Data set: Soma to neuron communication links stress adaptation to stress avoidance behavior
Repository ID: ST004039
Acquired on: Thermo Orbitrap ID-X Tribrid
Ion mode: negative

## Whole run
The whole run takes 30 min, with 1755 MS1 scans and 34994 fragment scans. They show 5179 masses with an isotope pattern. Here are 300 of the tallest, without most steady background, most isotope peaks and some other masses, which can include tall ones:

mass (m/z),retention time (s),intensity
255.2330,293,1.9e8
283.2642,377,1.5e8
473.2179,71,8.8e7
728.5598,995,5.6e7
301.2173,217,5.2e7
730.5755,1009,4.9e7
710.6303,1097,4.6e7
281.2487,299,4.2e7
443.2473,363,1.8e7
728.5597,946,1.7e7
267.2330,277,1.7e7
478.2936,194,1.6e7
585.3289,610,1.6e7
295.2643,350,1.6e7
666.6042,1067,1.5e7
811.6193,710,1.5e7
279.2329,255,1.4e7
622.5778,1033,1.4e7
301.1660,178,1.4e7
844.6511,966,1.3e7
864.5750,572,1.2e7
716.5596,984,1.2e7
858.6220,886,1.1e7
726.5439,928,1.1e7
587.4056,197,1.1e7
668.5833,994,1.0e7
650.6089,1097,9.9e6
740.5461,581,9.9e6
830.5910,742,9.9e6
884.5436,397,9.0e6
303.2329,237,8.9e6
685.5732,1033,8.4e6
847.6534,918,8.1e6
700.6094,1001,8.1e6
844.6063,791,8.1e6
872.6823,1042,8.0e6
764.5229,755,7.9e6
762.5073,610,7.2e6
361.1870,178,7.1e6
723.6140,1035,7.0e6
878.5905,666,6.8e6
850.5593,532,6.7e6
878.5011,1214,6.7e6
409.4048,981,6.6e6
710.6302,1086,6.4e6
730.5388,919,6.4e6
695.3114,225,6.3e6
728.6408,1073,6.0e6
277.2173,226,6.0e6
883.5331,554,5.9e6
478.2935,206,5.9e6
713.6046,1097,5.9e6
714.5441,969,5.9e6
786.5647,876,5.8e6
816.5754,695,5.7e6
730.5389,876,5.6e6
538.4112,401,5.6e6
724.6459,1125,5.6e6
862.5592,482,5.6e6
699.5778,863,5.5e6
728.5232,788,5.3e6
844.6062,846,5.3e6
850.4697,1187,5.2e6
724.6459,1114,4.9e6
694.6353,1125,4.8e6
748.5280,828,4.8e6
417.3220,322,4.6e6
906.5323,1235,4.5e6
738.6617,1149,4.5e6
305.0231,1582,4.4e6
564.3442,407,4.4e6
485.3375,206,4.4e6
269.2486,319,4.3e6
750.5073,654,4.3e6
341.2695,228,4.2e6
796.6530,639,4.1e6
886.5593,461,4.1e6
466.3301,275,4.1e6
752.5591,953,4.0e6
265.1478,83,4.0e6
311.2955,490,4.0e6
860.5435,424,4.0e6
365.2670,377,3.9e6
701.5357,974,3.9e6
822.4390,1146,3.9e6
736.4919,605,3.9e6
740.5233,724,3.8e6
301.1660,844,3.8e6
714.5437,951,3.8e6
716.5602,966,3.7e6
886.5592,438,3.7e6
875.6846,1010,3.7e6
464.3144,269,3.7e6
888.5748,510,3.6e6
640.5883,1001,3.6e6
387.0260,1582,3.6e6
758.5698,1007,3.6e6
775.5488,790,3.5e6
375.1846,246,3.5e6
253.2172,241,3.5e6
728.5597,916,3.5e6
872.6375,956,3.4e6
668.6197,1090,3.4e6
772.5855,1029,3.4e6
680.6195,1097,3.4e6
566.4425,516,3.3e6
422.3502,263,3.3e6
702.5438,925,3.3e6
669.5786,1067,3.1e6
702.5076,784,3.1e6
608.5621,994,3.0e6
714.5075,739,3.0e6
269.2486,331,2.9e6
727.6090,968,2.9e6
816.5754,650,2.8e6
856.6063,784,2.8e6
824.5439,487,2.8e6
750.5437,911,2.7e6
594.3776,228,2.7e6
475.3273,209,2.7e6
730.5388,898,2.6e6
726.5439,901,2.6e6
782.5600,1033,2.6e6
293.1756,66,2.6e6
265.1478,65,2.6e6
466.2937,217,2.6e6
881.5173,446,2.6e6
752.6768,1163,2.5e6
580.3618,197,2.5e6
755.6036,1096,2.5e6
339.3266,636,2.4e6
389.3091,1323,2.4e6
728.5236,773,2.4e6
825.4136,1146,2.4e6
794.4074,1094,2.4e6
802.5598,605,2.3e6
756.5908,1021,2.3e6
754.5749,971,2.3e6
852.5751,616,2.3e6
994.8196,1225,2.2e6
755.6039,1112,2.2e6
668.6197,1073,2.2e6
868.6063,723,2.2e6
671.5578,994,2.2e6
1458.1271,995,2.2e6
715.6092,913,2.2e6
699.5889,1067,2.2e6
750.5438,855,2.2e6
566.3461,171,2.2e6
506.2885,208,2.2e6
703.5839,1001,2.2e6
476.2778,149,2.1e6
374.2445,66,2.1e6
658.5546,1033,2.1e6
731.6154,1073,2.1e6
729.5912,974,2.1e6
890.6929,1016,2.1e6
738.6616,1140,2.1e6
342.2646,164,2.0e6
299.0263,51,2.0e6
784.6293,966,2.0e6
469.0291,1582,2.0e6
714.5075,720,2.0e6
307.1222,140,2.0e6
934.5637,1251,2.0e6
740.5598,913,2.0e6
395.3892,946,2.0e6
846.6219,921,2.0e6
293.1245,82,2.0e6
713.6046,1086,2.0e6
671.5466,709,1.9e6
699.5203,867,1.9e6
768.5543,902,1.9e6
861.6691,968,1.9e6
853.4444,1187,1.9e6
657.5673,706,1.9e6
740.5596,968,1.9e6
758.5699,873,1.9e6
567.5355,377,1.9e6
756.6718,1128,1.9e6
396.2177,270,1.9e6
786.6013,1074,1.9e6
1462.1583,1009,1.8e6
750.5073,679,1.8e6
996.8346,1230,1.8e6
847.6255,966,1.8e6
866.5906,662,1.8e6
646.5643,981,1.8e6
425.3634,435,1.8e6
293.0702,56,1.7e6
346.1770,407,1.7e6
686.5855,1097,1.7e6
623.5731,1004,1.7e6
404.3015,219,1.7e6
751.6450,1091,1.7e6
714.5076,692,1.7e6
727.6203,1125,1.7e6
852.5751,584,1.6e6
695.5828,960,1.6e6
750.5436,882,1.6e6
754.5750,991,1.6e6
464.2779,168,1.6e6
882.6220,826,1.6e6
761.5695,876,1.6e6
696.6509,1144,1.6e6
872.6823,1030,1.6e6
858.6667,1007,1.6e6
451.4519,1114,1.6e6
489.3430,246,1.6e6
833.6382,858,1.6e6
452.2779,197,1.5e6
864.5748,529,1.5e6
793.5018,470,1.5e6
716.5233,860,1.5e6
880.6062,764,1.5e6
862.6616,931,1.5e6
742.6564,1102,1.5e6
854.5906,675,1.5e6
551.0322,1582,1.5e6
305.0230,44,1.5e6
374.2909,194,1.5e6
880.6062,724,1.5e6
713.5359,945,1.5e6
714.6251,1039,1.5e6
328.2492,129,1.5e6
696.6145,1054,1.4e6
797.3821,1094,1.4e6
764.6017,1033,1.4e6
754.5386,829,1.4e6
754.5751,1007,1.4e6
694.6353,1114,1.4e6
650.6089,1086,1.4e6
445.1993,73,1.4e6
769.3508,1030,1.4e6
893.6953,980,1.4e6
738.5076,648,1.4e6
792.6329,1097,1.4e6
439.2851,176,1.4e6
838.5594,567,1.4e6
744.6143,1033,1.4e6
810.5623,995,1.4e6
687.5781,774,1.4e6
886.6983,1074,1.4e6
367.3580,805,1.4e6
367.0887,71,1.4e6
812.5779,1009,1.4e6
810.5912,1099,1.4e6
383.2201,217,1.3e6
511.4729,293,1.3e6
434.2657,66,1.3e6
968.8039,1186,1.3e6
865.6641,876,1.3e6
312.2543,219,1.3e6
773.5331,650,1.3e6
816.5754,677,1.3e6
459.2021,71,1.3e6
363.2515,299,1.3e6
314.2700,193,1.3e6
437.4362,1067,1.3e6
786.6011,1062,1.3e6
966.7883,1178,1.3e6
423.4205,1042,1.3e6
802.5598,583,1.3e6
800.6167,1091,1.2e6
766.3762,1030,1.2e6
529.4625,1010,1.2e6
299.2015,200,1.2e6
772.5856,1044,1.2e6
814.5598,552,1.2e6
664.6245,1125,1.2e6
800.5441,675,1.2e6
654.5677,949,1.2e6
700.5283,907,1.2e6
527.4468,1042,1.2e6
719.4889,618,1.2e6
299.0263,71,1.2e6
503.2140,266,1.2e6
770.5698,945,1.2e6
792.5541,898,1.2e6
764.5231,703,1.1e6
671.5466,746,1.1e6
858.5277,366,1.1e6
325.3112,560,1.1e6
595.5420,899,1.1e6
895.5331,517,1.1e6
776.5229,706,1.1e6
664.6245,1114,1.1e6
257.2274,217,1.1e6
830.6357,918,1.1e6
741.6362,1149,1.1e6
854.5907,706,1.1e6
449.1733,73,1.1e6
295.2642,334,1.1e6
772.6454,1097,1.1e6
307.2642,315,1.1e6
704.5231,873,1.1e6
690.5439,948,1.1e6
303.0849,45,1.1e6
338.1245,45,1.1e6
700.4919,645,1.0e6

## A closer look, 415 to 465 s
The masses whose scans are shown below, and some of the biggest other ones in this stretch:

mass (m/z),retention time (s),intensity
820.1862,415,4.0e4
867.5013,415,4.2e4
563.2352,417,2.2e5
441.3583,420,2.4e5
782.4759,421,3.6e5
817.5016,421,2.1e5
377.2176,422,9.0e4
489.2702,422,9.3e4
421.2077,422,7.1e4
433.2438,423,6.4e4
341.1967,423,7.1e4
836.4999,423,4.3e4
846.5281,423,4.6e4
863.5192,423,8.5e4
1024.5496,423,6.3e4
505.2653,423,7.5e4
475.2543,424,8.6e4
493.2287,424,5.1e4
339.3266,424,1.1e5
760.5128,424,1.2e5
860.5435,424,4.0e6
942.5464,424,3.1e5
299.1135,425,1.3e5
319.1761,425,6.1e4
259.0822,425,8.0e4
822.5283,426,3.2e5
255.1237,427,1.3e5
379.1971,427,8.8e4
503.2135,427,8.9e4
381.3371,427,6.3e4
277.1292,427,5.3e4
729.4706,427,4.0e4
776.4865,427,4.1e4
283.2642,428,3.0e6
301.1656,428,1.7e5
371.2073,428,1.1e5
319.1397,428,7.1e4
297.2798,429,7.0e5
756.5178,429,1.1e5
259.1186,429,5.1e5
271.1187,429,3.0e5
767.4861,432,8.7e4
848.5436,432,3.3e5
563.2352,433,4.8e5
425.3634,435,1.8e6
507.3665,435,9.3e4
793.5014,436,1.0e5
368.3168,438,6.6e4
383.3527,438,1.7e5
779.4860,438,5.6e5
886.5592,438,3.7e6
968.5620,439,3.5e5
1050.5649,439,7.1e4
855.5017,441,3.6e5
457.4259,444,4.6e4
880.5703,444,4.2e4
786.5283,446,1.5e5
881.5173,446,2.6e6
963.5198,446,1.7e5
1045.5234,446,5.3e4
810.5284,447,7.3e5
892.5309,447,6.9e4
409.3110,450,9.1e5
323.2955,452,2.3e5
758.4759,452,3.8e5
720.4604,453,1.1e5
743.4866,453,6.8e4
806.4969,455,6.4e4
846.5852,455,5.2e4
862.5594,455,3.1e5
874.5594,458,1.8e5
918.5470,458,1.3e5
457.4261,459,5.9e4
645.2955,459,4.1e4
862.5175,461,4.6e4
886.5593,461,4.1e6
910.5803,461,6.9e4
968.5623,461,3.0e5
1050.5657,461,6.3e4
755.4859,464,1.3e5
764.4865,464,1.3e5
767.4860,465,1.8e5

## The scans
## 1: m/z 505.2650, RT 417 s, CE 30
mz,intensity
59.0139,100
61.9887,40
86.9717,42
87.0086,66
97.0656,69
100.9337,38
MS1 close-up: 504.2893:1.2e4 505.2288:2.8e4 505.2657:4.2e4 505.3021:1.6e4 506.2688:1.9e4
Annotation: Tentative composition C24H41O11-. This ion alone may not settle the call. (p = 0.68) The spectrum may be mixed.
Annotated peaks: 59.0139 = C2H3O2- | 87.0086 = C3H3O3- | 97.0656 = C6H9O-

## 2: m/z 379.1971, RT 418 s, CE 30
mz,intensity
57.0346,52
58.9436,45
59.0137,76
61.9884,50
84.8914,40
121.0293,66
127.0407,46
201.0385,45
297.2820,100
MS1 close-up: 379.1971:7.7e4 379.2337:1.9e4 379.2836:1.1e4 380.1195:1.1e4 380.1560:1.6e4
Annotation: Tentative composition C17H31O9-. A better scan would help confirm this.

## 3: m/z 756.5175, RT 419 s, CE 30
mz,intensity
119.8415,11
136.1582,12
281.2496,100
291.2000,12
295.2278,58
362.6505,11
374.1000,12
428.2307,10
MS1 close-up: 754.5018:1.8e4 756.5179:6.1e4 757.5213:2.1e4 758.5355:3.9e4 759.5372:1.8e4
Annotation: A weak lead: PE 36:3;O, C41H76NO9P, [M-H]-. (p = 0.63).
Annotated peaks: 281.2496 = C18H33O2- | 291.2000 = C21H25N-• | 295.2278 = C18H31O3-

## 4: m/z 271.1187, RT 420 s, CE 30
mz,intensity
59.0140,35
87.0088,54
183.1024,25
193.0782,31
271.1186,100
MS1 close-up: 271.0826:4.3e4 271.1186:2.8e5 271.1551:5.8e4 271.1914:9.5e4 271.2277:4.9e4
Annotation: Tentative composition C13H19O6-. (p = 0.85).
Annotated peaks: 59.0140 = C2H3O2- | 87.0088 = C3H3O3- | 183.1024 = C10H15O3- | 271.1186 = C13H19O6- precursor

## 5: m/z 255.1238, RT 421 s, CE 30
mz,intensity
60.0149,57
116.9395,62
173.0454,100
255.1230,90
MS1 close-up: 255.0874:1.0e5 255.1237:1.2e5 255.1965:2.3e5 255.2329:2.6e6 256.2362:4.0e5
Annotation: Composition C13H19O5-; not identified further. A better scan would help confirm this. The spectrum may be mixed.

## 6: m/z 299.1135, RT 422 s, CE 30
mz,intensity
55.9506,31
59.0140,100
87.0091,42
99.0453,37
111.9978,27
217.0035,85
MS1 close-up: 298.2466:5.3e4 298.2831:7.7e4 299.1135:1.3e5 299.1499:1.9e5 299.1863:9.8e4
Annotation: Tentative composition C14H19O7-. A better scan would help confirm this. (p = 0.80) The spectrum may be mixed.
Annotated peaks: 59.0140 = C2H3O2- | 87.0091 = C3H3O3- | 99.0453 = C5H7O2-

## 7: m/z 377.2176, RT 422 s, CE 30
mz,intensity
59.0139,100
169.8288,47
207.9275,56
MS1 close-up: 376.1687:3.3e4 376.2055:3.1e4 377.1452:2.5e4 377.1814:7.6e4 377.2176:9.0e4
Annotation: Tentative composition C18H33O8-. The spectrum may be mixed.

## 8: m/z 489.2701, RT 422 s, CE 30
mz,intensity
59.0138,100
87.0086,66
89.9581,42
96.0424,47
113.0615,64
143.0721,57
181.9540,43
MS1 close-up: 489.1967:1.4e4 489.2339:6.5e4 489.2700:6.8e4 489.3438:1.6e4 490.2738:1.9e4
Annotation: Tentative composition C24H41O10-. (p = 0.65) The spectrum may be mixed.
Annotated peaks: 59.0138 = C2H3O2- | 87.0086 = C3H3O3- | 113.0615 = C6H9O2- | 143.0721 = C7H11O3-

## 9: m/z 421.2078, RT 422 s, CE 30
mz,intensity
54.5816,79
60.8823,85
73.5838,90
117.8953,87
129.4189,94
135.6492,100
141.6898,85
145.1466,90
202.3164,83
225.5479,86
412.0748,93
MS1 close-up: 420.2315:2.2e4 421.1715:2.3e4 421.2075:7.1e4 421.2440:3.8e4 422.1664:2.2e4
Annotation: Composition C19H33O10-; not identified further. A better scan would help confirm this. Much of the strong signal is not assigned to this ion. The spectrum may be mixed.

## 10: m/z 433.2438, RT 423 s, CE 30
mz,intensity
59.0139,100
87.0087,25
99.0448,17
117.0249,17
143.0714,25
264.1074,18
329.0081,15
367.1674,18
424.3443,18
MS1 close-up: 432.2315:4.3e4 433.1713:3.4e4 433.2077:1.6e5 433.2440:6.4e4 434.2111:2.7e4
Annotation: Tentative composition C21H37O9-. (p = 0.60) The spectrum may be mixed.
Annotated peaks: 59.0139 = C2H3O2- | 87.0087 = C3H3O3- | 99.0448 = C5H7O2- | 143.0714 = C7H11O3-

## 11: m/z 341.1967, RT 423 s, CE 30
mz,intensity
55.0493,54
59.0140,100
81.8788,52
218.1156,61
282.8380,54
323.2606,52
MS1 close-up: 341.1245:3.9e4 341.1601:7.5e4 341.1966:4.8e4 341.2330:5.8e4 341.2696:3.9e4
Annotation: Tentative composition C18H29O6-. The spectrum may be mixed.

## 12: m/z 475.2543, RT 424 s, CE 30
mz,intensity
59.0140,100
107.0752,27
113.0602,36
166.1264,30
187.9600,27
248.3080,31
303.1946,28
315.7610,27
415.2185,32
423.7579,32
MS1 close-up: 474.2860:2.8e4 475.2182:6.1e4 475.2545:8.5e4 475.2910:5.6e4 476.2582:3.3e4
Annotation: Composition C23H39O10-; not identified further. A better scan would help confirm this. Much of the strong signal is not assigned to this ion. The spectrum may be mixed.

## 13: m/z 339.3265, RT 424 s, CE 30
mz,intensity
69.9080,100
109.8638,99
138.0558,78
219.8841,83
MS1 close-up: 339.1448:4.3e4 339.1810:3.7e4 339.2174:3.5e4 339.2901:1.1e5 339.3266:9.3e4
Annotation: Tentative composition C22H43O2-. A better scan would help confirm this. The spectrum may be mixed.

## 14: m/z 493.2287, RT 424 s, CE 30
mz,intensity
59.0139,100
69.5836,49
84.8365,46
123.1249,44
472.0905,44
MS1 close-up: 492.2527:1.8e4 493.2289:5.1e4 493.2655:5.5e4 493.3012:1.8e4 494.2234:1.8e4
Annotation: Tentative composition C22H37O12-. This ion alone may not settle the call. Much of the strong signal is not assigned to this ion. The spectrum may be mixed.

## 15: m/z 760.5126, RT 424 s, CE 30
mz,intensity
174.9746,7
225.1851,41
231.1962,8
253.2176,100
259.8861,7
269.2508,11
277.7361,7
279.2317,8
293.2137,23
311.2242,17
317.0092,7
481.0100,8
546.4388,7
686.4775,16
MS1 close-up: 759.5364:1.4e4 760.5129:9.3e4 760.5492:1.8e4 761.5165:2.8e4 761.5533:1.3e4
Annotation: The fragments point to phosphatidylcholine: PC 14:1_16:1, C38H72NO8P, [M+CH3COO]-. Double-bond positions are not determined.
Annotated peaks: 225.1851 = C14H25O2- | 231.1962 = C13H27O3- | 253.2176 = C16H29O2- | 546.4388 = C30H60NO7- | 686.4775 = C37H69NO8P-

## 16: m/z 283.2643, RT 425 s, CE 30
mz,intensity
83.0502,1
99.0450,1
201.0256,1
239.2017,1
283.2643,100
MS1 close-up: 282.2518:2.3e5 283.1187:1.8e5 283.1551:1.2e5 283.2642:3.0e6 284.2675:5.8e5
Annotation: Composition C18H35O2-; not identified further. Possibly formed in the source. (p = 0.97).
Annotated peaks: 83.0502 = C5H7O- | 99.0450 = C5H7O2- | 239.2017 = C15H27O2- | 283.2643 = C18H35O2- precursor

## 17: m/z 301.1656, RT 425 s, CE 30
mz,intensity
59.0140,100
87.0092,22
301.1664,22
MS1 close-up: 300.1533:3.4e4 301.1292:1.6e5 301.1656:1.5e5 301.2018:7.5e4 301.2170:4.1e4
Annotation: Composition C15H25O6-; not identified further. (p = 1.00).
Annotated peaks: 59.0140 = C2H3O2- | 87.0092 = C3H3O3- | 301.1664 = C15H25O6- precursor

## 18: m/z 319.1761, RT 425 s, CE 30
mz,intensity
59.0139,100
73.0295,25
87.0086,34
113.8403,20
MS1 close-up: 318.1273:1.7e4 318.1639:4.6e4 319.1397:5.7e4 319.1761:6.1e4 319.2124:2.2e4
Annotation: Composition C15H27O7-; not identified further. A better scan would help confirm this. (p = 0.96) The spectrum may be mixed.
Annotated peaks: 59.0139 = C2H3O2- | 73.0295 = C3H5O2- | 87.0086 = C3H3O3-

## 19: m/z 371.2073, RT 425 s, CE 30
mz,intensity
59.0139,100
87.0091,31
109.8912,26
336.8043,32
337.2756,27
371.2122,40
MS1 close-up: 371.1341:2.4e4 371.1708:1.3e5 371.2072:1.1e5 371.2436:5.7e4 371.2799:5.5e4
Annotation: Composition C19H31O7-; not identified further. (p = 0.92).
Annotated peaks: 59.0139 = C2H3O2- | 87.0091 = C3H3O3-

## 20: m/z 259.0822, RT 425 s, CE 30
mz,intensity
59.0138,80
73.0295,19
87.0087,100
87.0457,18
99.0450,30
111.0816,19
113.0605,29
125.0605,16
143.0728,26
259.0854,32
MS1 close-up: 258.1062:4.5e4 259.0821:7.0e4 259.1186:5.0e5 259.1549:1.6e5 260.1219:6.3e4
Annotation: Composition C11H15O7-; not identified further. (p = 0.99).
Annotated peaks: 59.0138 = C2H3O2- | 73.0295 = C3H5O2- | 87.0087 = C3H3O3- | 87.0457 = C4H7O2- | 99.0450 = C5H7O2- | 111.0816 = C7H11O- | 113.0605 = C6H9O2- | 125.0605 = C7H9O2- | 259.0854 = C11H15O7- precursor

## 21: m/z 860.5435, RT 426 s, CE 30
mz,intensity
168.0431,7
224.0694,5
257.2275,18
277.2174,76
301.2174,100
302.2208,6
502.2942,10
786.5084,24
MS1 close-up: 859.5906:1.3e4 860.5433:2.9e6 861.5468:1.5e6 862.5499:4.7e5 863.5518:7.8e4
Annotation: The fragments point to phosphatidylcholine: PC 18:3_20:5, C46H76NO8P, [M+CH3COO]-. Double-bond positions are not determined.
Annotated peaks: 168.0431 = C4H11NO4P- | 224.0694 = C7H15NO5P- | 257.2275 = C19H29- | 277.2174 = C18H29O2- | 301.2174 = C20H29O2- | 502.2942 = C25H45NO7P- | 786.5084 = C45H73NO8P-

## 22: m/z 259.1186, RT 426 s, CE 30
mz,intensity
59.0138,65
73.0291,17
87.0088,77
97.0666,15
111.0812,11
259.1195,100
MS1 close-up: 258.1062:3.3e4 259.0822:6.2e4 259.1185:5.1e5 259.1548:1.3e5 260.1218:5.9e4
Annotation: Composition C12H19O6-; not identified further. (p = 0.99).
Annotated peaks: 59.0138 = C2H3O2- | 73.0291 = C3H5O2- | 87.0088 = C3H3O3- | 97.0666 = C6H9O- | 111.0812 = C7H11O- | 259.1195 = C12H19O6- precursor

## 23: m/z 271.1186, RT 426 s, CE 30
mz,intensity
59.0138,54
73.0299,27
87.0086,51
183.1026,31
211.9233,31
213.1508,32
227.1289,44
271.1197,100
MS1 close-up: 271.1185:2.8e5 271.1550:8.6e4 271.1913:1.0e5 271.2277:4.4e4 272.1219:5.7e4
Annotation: Composition C13H19O6-; not identified further. (p = 0.99).
Annotated peaks: 59.0138 = C2H3O2- | 73.0299 = C3H5O2- | 87.0086 = C3H3O3- | 183.1026 = C10H15O3- | 227.1289 = C12H19O4- | 271.1197 = C13H19O6- precursor

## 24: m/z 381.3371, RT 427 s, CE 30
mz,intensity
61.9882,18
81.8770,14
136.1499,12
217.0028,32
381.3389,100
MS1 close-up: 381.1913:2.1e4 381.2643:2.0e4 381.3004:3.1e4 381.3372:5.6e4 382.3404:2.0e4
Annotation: Tentative composition C24H45O3-. A better scan would help confirm this. The spectrum may be mixed.

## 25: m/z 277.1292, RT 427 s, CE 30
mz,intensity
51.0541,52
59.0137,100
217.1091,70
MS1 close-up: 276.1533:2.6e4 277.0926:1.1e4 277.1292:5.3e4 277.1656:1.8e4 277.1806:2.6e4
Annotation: Composition C12H21O7-; not identified further. (p = 0.97).
Annotated peaks: 59.0137 = C2H3O2- | 217.1091 = C10H17O5-

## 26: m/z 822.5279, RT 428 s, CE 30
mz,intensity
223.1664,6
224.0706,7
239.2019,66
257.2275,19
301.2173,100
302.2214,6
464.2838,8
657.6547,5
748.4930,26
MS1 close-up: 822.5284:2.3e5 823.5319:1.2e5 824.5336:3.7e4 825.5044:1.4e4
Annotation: Fragments are those of a phosphatidylcholine. Mass fits PC 15:1_20:5, C43H74NO8P, as [M+CH3COO]-.
Annotated peaks: 239.2019 = C15H27O2- | 257.2275 = C19H29- | 301.2173 = C20H29O2- | 748.4930 = C42H71NO8P-

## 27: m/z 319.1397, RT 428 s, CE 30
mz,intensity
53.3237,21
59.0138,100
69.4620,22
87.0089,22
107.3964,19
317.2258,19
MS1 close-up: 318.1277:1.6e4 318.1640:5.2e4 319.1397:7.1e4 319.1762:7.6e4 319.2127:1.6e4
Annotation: Composition C14H23O8-; not identified further. (p = 0.93) The spectrum may be mixed.
Annotated peaks: 59.0138 = C2H3O2- | 87.0089 = C3H3O3-

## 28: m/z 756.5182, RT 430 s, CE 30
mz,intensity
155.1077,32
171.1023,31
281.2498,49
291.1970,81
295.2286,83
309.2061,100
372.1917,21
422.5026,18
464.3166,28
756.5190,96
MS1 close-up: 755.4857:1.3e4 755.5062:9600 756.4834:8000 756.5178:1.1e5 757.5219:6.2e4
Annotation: Composition C41H75NO9P-; not identified further. (p = 0.97). Class: Glycerophospholipids.
Annotated peaks: 155.1077 = C9H15O2- | 171.1023 = C9H15O3- | 291.1970 = C18H27O3- | 295.2286 = C18H31O3- | 756.5190 = C41H75NO9P- precursor

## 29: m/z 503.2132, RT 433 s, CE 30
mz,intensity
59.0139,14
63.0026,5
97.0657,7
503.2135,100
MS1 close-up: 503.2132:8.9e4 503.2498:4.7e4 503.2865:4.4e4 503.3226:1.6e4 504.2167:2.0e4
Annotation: Tentative composition C23H35O12-. (p = 0.64) The spectrum may be mixed.
Annotated peaks: 59.0139 = C2H3O2- | 97.0657 = C6H9O- | 503.2135 = C23H35O12- precursor

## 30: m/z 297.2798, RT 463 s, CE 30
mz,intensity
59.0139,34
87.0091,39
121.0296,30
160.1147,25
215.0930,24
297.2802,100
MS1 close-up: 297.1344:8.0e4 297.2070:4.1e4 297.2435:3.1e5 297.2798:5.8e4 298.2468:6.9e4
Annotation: Tentative composition C19H37O2-. A better scan would help confirm this. The spectrum may be mixed.

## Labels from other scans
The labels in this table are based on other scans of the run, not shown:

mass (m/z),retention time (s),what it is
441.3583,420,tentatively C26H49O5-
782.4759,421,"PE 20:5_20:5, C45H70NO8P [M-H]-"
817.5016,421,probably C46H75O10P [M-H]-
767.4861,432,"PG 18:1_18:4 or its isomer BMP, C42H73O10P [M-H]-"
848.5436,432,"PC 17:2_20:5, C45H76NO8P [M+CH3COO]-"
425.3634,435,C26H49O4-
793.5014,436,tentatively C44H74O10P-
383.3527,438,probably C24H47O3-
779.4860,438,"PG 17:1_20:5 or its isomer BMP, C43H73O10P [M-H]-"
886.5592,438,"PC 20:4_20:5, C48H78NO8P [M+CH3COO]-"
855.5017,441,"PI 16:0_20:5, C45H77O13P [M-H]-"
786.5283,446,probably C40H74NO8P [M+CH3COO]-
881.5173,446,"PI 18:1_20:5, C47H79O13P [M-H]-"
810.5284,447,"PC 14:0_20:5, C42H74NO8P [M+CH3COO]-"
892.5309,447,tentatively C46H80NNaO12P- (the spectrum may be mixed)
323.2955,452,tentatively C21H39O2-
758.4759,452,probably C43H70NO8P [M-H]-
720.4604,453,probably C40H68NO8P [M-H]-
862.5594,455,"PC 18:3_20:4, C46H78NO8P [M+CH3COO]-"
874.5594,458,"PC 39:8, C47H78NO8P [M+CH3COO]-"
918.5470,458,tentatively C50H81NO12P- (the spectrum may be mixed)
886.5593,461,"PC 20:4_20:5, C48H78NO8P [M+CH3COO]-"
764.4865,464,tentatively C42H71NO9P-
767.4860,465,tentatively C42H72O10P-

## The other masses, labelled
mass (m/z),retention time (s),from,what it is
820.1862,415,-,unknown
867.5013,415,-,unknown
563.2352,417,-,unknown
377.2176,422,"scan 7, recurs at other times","tentatively C18H33O8- (the spectrum may be mixed) (perhaps background, or a peak's tail)"
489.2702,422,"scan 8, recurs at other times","tentatively C24H41O10- (the spectrum may be mixed) (perhaps background, or a peak's tail)"
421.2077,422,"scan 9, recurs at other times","probably C19H33O10- (the spectrum may be mixed) (perhaps background, or a peak's tail)"
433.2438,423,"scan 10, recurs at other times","tentatively C21H37O9- (the spectrum may be mixed) (perhaps background, or a peak's tail)"
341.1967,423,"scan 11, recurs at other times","tentatively C18H29O6- (the spectrum may be mixed) (perhaps background, or a peak's tail)"
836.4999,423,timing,probably [M+Cl]- of the molecule that gives 860.5435 (PC 18:3_20:5)
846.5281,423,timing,probably [M+HCOO]- of the molecule that gives 860.5435 (PC 18:3_20:5)
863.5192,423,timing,probably [M+NO3]- of the molecule that gives 860.5435 (PC 18:3_20:5)
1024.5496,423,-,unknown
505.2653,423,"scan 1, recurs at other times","tentatively C24H41O11- (the spectrum may be mixed) (perhaps background, or a peak's tail)"
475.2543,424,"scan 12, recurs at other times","probably C23H39O10- (the spectrum may be mixed) (perhaps background, or a peak's tail)"
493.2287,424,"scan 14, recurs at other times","tentatively C22H37O12- (the spectrum may be mixed) (perhaps background, or a peak's tail)"
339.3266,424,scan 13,tentatively C22H43O2- (the spectrum may be mixed)
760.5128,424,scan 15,"PC 14:1_16:1, C38H72NO8P [M+CH3COO]-"
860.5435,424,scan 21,"PC 18:3_20:5, C46H76NO8P [M+CH3COO]-"
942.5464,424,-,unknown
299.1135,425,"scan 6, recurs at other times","tentatively C14H19O7- (the spectrum may be mixed) (perhaps background, or a peak's tail)"
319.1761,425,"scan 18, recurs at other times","probably C15H27O7- (the spectrum may be mixed) (perhaps background, or a peak's tail)"
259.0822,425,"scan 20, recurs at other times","C11H15O7- (perhaps background, or a peak's tail)"
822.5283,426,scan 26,"PC 15:1_20:5, C43H74NO8P [M+CH3COO]-"
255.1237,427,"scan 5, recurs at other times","probably C13H19O5- (the spectrum may be mixed) (perhaps background, or a peak's tail)"
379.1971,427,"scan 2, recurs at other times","tentatively C17H31O9- (perhaps background, or a peak's tail)"
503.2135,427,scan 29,tentatively C23H35O12- (the spectrum may be mixed)
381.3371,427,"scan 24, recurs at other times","tentatively C24H45O3- (the spectrum may be mixed) (perhaps background, or a peak's tail)"
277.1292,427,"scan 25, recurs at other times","C12H21O7- (perhaps background, or a peak's tail)"
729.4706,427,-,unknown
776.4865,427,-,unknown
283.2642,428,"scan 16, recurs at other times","C18H35O2- (perhaps background, or a peak's tail)"
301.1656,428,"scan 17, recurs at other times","C15H25O6- (perhaps background, or a peak's tail)"
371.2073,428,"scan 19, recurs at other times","C19H31O7- (perhaps background, or a peak's tail)"
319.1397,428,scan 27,C14H23O8- (the spectrum may be mixed)
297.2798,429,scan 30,tentatively C19H37O2- (the spectrum may be mixed)
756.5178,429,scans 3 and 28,"tentatively PE 36:3;O, C41H76NO9P [M-H]-"
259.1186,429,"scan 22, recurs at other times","C12H19O6- (perhaps background, or a peak's tail)"
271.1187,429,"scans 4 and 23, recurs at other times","tentatively C13H19O6- (perhaps background, or a peak's tail)"
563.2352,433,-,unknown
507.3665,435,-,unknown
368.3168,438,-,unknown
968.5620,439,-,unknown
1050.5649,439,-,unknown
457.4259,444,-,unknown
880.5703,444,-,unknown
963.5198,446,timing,probably [M-H+CH3COONa]- of the molecule that gives 881.5173 (PI 18:1_20:5)
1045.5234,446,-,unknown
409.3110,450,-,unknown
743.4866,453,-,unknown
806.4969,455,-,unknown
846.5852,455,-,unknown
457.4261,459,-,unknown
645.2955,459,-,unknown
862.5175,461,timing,probably [M+Cl]- of the molecule that gives 886.5593 (PC 20:4_20:5)
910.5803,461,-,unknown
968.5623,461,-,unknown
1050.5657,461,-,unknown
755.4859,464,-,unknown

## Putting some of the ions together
- At 424 s, 4 masses probably come from one molecule, PC 18:3_20:5 (C46H76NO8P): 860.5435 [M+CH3COO]-, 846.5281 [M+HCOO]-, 836.4999 [M+Cl]- and 863.5192 [M+NO3]-.
- At 446 s, 2 masses probably come from one molecule, PI 18:1_20:5 (C47H79O13P): 881.5173 [M-H]- and 963.5198 [M-H+CH3COONa]-.
- At 461 s, 2 masses probably come from one molecule, PC 20:4_20:5 (C48H78NO8P): 886.5593 [M+CH3COO]- and 862.5175 [M+Cl]-.